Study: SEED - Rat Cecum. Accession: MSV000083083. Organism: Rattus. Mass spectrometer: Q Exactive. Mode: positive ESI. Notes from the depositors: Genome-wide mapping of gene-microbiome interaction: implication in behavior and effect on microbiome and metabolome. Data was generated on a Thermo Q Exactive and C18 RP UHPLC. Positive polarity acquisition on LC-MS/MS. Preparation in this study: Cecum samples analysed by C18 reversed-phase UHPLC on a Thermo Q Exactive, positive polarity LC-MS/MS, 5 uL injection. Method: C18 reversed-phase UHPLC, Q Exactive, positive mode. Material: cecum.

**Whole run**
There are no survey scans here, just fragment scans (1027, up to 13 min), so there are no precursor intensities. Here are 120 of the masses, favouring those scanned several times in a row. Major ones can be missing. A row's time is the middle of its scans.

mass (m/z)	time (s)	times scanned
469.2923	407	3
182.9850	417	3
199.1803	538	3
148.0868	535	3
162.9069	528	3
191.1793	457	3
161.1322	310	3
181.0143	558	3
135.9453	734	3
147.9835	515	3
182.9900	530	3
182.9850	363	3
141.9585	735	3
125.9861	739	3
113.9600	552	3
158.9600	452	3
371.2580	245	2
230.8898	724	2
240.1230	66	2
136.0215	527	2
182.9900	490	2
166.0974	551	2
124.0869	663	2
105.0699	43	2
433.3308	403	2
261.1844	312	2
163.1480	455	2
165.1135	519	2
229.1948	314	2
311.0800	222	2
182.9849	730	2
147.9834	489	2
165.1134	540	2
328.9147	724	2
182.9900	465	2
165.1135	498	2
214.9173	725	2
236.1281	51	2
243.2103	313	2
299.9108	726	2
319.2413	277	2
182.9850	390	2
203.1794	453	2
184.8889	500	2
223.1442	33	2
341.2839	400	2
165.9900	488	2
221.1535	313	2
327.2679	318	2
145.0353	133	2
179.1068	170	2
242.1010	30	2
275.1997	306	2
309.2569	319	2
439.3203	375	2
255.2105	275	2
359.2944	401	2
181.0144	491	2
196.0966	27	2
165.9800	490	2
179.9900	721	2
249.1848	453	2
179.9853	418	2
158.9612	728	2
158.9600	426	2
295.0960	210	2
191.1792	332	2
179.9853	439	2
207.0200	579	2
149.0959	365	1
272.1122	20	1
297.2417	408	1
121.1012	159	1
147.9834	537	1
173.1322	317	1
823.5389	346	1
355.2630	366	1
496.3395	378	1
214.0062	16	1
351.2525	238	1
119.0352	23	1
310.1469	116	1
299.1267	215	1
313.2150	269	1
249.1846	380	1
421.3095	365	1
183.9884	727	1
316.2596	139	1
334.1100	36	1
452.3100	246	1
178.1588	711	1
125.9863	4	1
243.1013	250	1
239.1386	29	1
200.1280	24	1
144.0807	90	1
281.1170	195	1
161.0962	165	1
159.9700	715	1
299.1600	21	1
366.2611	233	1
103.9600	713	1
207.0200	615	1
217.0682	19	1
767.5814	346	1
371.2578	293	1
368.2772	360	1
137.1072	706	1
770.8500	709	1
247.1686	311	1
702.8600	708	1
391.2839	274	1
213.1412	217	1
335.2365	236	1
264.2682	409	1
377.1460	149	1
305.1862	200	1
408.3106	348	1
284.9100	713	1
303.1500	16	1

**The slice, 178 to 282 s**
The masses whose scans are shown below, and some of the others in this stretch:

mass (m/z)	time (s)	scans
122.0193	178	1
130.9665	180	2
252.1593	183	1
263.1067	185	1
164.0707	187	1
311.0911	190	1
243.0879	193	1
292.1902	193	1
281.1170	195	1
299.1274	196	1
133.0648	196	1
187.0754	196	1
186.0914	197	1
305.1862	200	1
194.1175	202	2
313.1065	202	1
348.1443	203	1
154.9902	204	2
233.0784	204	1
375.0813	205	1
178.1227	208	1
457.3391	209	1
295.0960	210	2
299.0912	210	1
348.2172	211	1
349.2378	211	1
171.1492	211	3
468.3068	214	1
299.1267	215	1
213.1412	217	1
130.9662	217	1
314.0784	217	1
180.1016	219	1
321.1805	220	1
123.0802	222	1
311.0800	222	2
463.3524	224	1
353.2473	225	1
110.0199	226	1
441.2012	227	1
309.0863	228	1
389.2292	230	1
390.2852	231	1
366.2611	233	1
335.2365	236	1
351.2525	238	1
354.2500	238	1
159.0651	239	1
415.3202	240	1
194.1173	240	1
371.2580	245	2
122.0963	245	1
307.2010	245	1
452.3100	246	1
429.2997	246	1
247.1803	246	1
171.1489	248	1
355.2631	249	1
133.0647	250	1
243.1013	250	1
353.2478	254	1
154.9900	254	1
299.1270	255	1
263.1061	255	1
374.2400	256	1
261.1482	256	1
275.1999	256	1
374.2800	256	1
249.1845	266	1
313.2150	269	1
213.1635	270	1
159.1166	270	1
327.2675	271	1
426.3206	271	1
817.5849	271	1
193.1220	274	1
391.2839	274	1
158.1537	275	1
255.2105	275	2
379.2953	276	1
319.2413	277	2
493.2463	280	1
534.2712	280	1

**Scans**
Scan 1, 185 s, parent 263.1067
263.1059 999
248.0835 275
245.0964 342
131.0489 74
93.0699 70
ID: C18H15O2+; most likely C18H14O2 as [M+H]+. No structure assigned.
Candidates for C18H14O2 [M+H]+, with the chance of each: 2,7-Dihydroxy-1,6-dimethylpyrene, Cc1c(O)cc2ccc3c(C)c(O)cc4ccc1c2c43 (23%); 2,7-dimethylpyrene-1,3-diol, Cc1cc2ccc3c(O)c(C)c(O)c4ccc(c1)c2c34 (4%); not listed (73%)
Annotated peaks: 263.1059 = precursor; 248.0835 = C17H12O2+•; 245.0964 = C18H13O+; 131.0489 = C9H7O+; 93.0699 = C7H9+

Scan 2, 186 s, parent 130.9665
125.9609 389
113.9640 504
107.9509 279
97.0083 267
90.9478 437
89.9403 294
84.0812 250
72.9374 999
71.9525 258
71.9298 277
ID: Likely inorganic or metal-containing ion.

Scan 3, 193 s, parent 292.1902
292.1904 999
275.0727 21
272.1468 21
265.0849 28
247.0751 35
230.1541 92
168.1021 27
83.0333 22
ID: Ion formula probably C17H26NO3+. A better scan would help confirm this.

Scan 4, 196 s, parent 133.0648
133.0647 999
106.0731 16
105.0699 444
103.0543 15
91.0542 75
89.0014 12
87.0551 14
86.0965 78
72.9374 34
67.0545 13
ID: Losses from the precursor: CO to 105.0699, C2H2O to 91.0542. Fragments with one fitting formula: 105.0699 C8H9+, 91.0542 C7H7+, 86.0965 C5H12N+.

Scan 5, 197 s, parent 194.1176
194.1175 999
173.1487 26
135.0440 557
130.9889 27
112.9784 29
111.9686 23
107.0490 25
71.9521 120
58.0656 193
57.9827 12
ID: C11H16NO2+; most likely C11H16NO2 as [M]+. No structure assigned.
Candidates for C11H16NO2 [M]+, with the chance of each: (4-carboxyphenyl)methyl-trimethylazanium, C[N+](C)(C)Cc1ccc(C(=O)O)cc1 (48%); (3-carboxyphenyl)methyl-trimethylazanium, C[N+](C)(C)Cc1cccc(C(=O)O)c1 (3%); not listed (49%)
Annotated peaks: 194.1175 = precursor; 135.0440 = C8H7O2+; 107.0490 = C7H7O+; 58.0656 = C3H8N+

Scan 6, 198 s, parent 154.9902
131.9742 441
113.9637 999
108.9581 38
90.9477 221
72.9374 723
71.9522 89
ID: Likely inorganic or metal-containing ion.

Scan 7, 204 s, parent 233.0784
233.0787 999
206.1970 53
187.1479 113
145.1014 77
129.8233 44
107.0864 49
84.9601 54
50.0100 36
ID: Composition C11H14NaO4+; not identified further. A better scan would help confirm this.

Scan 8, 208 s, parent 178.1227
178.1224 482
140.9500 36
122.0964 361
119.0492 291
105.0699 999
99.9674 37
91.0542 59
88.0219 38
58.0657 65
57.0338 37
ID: [M+H]+ of C11H15NO, probably N-Phenethylpropionamide, CCC(=O)NCCc1ccccc1. Likely class: Benzene and substituted derivatives.
Candidates for C11H15NO [M+H]+, with the chance of each: N-Phenethylpropionamide, CCC(=O)NCCc1ccccc1 (76%); not listed (24%)
Annotated peaks: 178.1224 = precursor; 122.0964 = C8H12N+ (piece *NCCc1ccccc1); 119.0492 = C8H7O+; 105.0699 = C8H9+ (piece *CCc1ccccc1); 91.0542 = C7H7+ benzyl/tropylium; 58.0657 = C3H8N+

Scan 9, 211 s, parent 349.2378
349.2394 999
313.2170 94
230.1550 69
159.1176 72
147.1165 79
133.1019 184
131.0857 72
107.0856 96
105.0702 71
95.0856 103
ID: Losses from the precursor: 2 H2O to 313.2170. Fragments with one fitting formula: 147.1165 C11H15+, 131.0857 C10H11+, 107.0856 C8H11+, 105.0702 C8H9+, 95.0856 C7H11+.

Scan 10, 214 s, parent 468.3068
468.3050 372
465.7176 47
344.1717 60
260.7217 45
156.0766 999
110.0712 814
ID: Ion formula probably C24H42N3O6+.
Annotated peaks: 468.3050 = precursor; 156.0766 = C6H10N3O2+; 110.0712 = C5H8N3+

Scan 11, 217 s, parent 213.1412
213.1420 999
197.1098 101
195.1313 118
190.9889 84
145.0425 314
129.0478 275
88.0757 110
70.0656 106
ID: Likely inorganic or metal-containing ion. A better scan would help confirm this.

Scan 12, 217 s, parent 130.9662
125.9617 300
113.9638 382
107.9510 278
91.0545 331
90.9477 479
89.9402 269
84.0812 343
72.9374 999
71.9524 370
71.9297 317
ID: Likely inorganic or metal-containing ion.

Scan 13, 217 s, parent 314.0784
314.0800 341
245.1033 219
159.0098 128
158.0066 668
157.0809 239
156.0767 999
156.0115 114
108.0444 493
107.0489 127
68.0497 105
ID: Fragments with one fitting formula: 156.0767 C6H10N3O2+, 108.0444 C6H6NO+, 107.0489 C7H7O+, 68.0497 C4H6N+.

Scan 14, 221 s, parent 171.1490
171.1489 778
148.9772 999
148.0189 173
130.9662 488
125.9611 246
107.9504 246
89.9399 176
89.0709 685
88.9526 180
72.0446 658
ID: Ion formula probably C9H19N2O+.

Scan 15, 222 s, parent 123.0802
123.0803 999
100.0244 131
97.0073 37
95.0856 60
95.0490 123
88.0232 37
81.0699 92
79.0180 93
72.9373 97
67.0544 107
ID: C8H11O+; most likely C8H10O as [M+H]+. No structure assigned.
Annotated peaks: 123.0803 = precursor; 95.0856 = C7H11+; 95.0490 = C6H7O+; 81.0699 = C6H9+; 79.0180 = C5H3O+; 67.0544 = C5H7+

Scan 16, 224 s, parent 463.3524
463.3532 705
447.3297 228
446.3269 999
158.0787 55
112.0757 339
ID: Ion formula probably C27H47N2O4+.
Annotated peaks: 463.3532 = precursor; 446.3269 = C27H44NO4+; 112.0757 = C6H10NO+

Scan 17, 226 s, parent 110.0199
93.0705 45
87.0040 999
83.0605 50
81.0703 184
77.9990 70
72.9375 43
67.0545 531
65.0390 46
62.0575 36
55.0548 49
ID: Likely inorganic or metal-containing ion. A better scan would help confirm this.

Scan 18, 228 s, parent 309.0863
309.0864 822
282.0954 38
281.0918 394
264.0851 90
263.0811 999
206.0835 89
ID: [M+H]+ of C17H12N2O4, probably Flazin, O=C(O)c1cc2c([nH]c3ccccc32)c(-c2ccc(CO)o2)n1.
Candidates for C17H12N2O4 [M+H]+, with the chance of each: Flazin, O=C(O)c1cc2c([nH]c3ccccc32)c(-c2ccc(CO)o2)n1 (75%); not listed (25%)
Annotated peaks: 309.0864 = precursor; 281.0918 = C16H13N2O3+; 263.0811 = C16H11N2O2+

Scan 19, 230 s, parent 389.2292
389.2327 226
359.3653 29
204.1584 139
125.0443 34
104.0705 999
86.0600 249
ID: Ion formula probably C21H34NaO5+. A better scan would help confirm this. Much of the strong signal is not assigned to this ion.

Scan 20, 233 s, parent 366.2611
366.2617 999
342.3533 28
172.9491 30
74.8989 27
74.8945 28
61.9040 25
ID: Composition C19H37NNaO4+; not identified further. A better scan would help confirm this.

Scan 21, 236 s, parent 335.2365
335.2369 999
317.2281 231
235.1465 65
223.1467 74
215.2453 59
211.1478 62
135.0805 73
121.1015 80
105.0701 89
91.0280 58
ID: Composition C24H31O+; not identified further. A better scan would help confirm this.

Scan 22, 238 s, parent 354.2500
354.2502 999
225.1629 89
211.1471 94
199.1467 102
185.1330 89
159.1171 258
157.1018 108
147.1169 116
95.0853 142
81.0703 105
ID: Ion formula probably C24H33O2+. What was isolated is the M+1 isotope of that ion.

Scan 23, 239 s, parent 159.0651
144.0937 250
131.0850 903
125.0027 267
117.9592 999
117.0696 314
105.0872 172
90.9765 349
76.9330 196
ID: Ion formula probably C7H11O4+. A better scan would help confirm this.

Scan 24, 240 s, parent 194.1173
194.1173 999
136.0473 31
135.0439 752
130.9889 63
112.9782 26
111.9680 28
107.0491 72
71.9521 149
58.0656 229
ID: C11H16NO2+; most likely C11H16NO2 as [M]+. No structure assigned.
Candidates for C11H16NO2 [M]+, with the chance of each: (4-carboxyphenyl)methyl-trimethylazanium, C[N+](C)(C)Cc1ccc(C(=O)O)cc1 (48%); (3-carboxyphenyl)methyl-trimethylazanium, C[N+](C)(C)Cc1cccc(C(=O)O)c1 (3%); not listed (49%)
Annotated peaks: 194.1173 = precursor; 135.0439 = C8H7O2+; 107.0491 = C7H7O+; 58.0656 = C3H8N+

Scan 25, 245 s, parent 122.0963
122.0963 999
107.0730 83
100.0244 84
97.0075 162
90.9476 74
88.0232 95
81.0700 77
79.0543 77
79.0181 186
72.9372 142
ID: Composition C8H12N+; not identified further. A better scan would help confirm this.

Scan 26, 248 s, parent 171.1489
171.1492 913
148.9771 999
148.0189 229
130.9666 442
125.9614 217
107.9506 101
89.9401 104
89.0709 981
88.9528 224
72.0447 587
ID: Ion formula probably C9H19N2O+.

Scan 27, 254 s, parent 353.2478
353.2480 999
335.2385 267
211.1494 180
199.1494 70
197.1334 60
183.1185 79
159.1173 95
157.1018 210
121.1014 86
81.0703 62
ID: Composition C24H33O2+; not identified further.

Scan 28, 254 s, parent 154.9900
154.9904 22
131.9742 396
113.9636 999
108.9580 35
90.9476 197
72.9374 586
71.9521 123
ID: Likely inorganic or metal-containing ion.

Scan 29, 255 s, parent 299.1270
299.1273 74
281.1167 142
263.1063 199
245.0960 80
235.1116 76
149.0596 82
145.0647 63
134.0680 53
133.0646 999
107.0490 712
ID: Enterolactone, C18H18O4, [M+H]+, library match (level 2). SMILES O=C1OCC(Cc2cccc(O)c2)C1Cc1cccc(O)c1.
Annotated peaks: 299.1273 = precursor; 281.1167 = C18H17O3+; 263.1063 = C18H15O2+; 245.0960 = C18H13O+; 235.1116 = C17H15O+; 149.0596 = C9H9O2+; 145.0647 = C10H9O+; 133.0646 = C9H9O+; 107.0490 = C7H7O+ (piece *Cc1cccc(O)c1)

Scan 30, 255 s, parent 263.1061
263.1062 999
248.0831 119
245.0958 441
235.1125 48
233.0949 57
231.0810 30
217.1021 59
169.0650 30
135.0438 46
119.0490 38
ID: Comes out with scan 29, and the two masses fit one molecule, C18H18O4, as [M+H]+ there and [M+H-2H2O]+ here. The ion is then C18H15O2+.
Annotated peaks: 263.1062 = precursor; 248.0831 = C17H12O2+•; 245.0958 = C18H13O+; 235.1125 = C17H15O+; 231.0810 = C17H11O+; 169.0650 = C12H9O+; 135.0438 = C8H7O2+; 119.0490 = C8H7O+

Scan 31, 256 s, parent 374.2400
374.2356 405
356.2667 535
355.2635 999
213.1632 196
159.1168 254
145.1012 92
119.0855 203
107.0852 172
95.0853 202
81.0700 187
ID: Fragments with one fitting formula: 159.1168 C12H15+, 145.1012 C11H13+, 119.0855 C9H11+, 107.0852 C8H11+, 95.0853 C7H11+, 81.0700 C6H9+.

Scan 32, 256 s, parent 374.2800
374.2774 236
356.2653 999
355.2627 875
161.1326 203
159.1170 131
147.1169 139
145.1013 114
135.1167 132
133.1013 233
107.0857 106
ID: Fragments with one fitting formula: 161.1326 C12H17+, 159.1170 C12H15+, 147.1169 C11H15+, 145.1013 C11H13+, 135.1167 C10H15+, 133.1013 C10H13+, 107.0857 C8H11+.

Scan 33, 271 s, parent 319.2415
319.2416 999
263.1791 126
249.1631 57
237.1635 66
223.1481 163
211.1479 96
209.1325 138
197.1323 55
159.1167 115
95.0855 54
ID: Ion formula probably C24H31+.
Annotated peaks: 319.2416 = precursor; 263.1791 = C20H23+; 249.1631 = C19H21+; 237.1635 = C18H21+; 223.1481 = C17H19+; 211.1479 = C16H19+; 209.1325 = C16H17+; 197.1323 = C15H17+; 159.1167 = C12H15+; 95.0855 = C7H11+

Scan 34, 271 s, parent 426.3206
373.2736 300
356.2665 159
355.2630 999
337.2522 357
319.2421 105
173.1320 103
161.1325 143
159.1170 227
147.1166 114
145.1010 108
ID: [M+NH4]+ of C24H40O5, probably Muricholic acid, CC(CCC(=O)O)C1CCC2C3C(O)C(O)C4CC(O)CCC4(C)C3CCC12C. Likely class: Steroids and steroid derivatives.
Candidates for C24H40O5 [M+NH4]+, with the chance of each: Muricholic acid, CC(CCC(=O)O)C1CCC2C3C(O)C(O)C4CC(O)CCC4(C)C3CCC12C (73%); CC(CCC(=O)O)C1CCC2C3C(O)CC4CC(O)CCC4(C)C3C(O)CC12C (5%); not listed (22%)
Annotated peaks: 373.2736 = C24H37O3+; 355.2630 = C24H35O2+; 337.2522 = C24H33O+; 173.1320 = C13H17+; 161.1325 = C12H17+; 159.1170 = C12H15+; 147.1166 = C11H15+; 145.1010 = C11H13+

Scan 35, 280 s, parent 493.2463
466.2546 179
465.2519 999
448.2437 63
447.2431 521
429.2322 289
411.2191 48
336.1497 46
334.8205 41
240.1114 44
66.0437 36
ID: Losses from the precursor: CO to 465.2519. Ranked ion formulas (unconfirmed): C32H33N2O3+, score 0.20.

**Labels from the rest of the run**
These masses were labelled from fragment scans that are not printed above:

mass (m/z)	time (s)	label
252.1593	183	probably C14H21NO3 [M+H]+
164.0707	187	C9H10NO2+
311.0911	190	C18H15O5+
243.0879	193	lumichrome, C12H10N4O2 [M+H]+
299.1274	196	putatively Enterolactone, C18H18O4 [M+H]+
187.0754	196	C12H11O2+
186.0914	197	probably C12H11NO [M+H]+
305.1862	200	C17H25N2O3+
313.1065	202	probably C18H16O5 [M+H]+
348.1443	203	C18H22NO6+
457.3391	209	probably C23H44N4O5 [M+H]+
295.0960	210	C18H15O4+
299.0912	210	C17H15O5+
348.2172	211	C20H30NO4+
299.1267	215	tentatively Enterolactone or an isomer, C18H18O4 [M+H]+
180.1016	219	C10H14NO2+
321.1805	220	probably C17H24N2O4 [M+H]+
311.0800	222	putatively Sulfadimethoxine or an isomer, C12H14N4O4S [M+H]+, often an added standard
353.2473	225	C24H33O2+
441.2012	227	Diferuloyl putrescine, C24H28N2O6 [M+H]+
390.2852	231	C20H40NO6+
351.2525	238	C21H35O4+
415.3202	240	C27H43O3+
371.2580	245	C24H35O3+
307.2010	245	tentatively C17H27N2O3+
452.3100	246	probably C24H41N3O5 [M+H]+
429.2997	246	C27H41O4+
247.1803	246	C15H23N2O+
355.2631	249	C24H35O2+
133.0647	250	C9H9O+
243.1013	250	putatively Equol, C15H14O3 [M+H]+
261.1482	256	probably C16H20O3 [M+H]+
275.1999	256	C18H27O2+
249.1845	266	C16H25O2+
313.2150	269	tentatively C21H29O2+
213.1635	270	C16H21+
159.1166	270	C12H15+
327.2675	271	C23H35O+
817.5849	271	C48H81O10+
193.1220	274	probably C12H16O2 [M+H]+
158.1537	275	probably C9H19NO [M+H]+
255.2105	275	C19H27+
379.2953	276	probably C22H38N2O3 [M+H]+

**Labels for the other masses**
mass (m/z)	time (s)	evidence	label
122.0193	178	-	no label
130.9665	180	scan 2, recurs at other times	probably an inorganic or metal-containing ion (perhaps background, or a peak's tail)
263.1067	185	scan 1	probably C18H14O2 [M+H]+
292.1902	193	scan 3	tentatively C17H26NO3+
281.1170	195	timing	probably [M+H-H2O]+ of the molecule that gives 299.1274 (putatively Enterolactone)
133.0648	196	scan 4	no label
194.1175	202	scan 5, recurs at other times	probably C11H16NO2 [M]+ (perhaps background, or a peak's tail)
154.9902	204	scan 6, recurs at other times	probably an inorganic or metal-containing ion (perhaps background, or a peak's tail)
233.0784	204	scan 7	probably C11H14NaO4+
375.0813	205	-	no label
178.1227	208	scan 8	likely N-Phenethylpropionamide, C11H15NO [M+H]+
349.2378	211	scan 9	no label
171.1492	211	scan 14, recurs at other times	tentatively C9H19N2O+ (perhaps background, or a peak's tail)
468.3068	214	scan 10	tentatively C24H42N3O6+
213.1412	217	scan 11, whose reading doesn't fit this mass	no label
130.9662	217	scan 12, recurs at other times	probably an inorganic or metal-containing ion (perhaps background, or a peak's tail)
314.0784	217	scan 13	no label
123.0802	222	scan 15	probably C8H10O [M+H]+
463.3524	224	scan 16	tentatively C27H47N2O4+
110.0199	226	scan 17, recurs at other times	probably an inorganic or metal-containing ion (perhaps background, or a peak's tail)
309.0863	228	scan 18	likely Flazin, C17H12N2O4 [M+H]+
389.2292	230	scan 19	tentatively C21H34NaO5+ (the spectrum may be mixed)
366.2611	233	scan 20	probably C19H37NNaO4+
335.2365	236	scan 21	probably C24H31O+
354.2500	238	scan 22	perhaps an isotope peak of C24H33O2+
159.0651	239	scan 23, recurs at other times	tentatively C7H11O4+ (perhaps background, or a peak's tail)
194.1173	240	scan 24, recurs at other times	probably C11H16NO2 [M]+ (perhaps background, or a peak's tail)
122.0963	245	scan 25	probably C8H12N+
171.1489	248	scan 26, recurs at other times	tentatively C9H19N2O+ (perhaps background, or a peak's tail)
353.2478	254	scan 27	probably C24H33O2+
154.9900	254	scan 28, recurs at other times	probably an inorganic or metal-containing ion (perhaps background, or a peak's tail)
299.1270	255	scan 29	putatively Enterolactone, C18H18O4 [M+H]+
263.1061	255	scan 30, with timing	probably [M+H-2H2O]+ of the molecule that gives 299.1270 (putatively Enterolactone)
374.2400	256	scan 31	no label
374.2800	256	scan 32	no label
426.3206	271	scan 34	likely Muricholic acid, C24H40O5 [M+NH4]+
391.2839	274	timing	probably [M+H-H2O]+ of the molecule that gives 426.3206 (likely Muricholic acid)
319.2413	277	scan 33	tentatively C24H31+
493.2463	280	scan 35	no label
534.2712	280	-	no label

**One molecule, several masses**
- At 196 s, 2 masses probably come from one molecule, putatively Enterolactone (C18H18O4): 299.1274 [M+H]+ and 281.1170 [M+H-H2O]+.
- At 255 s, 2 masses probably come from one molecule, putatively Enterolactone (C18H18O4): 299.1270 [M+H]+ and 263.1061 [M+H-2H2O]+.
- At 271 s, 2 masses probably come from one molecule, likely Muricholic acid (C24H40O5): 426.3206 [M+NH4]+ and 391.2839 [M+H-H2O]+.